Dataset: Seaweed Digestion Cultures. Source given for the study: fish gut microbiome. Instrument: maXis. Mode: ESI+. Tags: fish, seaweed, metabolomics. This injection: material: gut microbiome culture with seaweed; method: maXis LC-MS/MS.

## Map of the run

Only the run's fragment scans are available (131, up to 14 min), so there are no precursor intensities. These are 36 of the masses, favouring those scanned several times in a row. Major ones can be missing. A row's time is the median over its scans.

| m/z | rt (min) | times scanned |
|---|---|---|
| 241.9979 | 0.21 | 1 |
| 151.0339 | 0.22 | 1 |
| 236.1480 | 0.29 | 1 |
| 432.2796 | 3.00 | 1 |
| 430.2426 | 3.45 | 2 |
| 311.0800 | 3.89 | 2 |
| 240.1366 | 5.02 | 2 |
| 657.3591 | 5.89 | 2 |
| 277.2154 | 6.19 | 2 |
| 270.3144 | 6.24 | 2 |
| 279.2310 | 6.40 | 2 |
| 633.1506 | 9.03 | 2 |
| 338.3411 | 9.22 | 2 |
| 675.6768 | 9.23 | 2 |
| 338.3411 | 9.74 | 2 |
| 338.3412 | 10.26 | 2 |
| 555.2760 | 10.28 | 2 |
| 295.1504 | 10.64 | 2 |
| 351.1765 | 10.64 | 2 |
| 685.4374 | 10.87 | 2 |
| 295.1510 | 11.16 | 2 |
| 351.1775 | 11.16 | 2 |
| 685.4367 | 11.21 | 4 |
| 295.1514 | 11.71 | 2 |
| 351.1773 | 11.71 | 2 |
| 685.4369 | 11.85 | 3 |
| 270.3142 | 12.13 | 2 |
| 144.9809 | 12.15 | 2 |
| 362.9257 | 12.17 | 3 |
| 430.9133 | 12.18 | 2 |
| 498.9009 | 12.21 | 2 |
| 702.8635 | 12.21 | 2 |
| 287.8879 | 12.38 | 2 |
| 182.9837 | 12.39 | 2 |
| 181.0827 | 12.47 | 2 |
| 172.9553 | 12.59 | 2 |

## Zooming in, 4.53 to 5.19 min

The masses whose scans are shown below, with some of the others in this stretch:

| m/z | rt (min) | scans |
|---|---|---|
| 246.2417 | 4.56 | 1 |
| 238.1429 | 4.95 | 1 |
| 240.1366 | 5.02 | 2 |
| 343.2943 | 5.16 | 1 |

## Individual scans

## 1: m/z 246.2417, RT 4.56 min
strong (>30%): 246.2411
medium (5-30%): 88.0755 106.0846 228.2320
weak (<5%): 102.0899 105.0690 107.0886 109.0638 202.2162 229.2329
Composition C14H32NO2+; not identified further. Estimated probability 1.00.
Annotated peaks: 246.2411 C14H32NO2+ precursor | 228.2320 C14H30NO+ (H2O lost) | 202.2162 C12H28NO+ (C2H4O lost)

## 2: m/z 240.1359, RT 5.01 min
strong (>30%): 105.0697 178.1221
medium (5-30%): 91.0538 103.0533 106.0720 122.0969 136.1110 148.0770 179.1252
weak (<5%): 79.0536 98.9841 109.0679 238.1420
Likely formula C16H17NO ([M+H]+, ion C16H18NO+). Estimated probability 0.97.
Candidates for C16H17NO [M+H]+, with the chance of each: 2-phenyl-N-(2-phenylethyl)acetamide, O=C(Cc1ccccc1)NCCc1ccccc1: 22% | none of these: 78%
Annotated peaks: 136.1110 C9H14N+ | 122.0969 C8H12N+ | 105.0697 C8H9+ | 103.0533 C8H7+ | 91.0538 C7H7+

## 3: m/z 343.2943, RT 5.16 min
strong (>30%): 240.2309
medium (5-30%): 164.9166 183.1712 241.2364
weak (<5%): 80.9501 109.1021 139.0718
Composition C19H39N2O3+; not identified further. Estimated probability 1.00. Likely class: Carboxylic acids and derivatives.
Annotated peaks: 240.2309 C15H30NO+

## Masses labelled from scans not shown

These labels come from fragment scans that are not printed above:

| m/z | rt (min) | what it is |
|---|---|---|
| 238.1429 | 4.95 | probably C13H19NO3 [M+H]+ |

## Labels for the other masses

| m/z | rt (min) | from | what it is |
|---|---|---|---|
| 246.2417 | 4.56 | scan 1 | C14H32NO2+ |
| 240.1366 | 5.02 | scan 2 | probably C16H17NO [M+H]+ |
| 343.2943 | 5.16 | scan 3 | C19H39N2O3+ |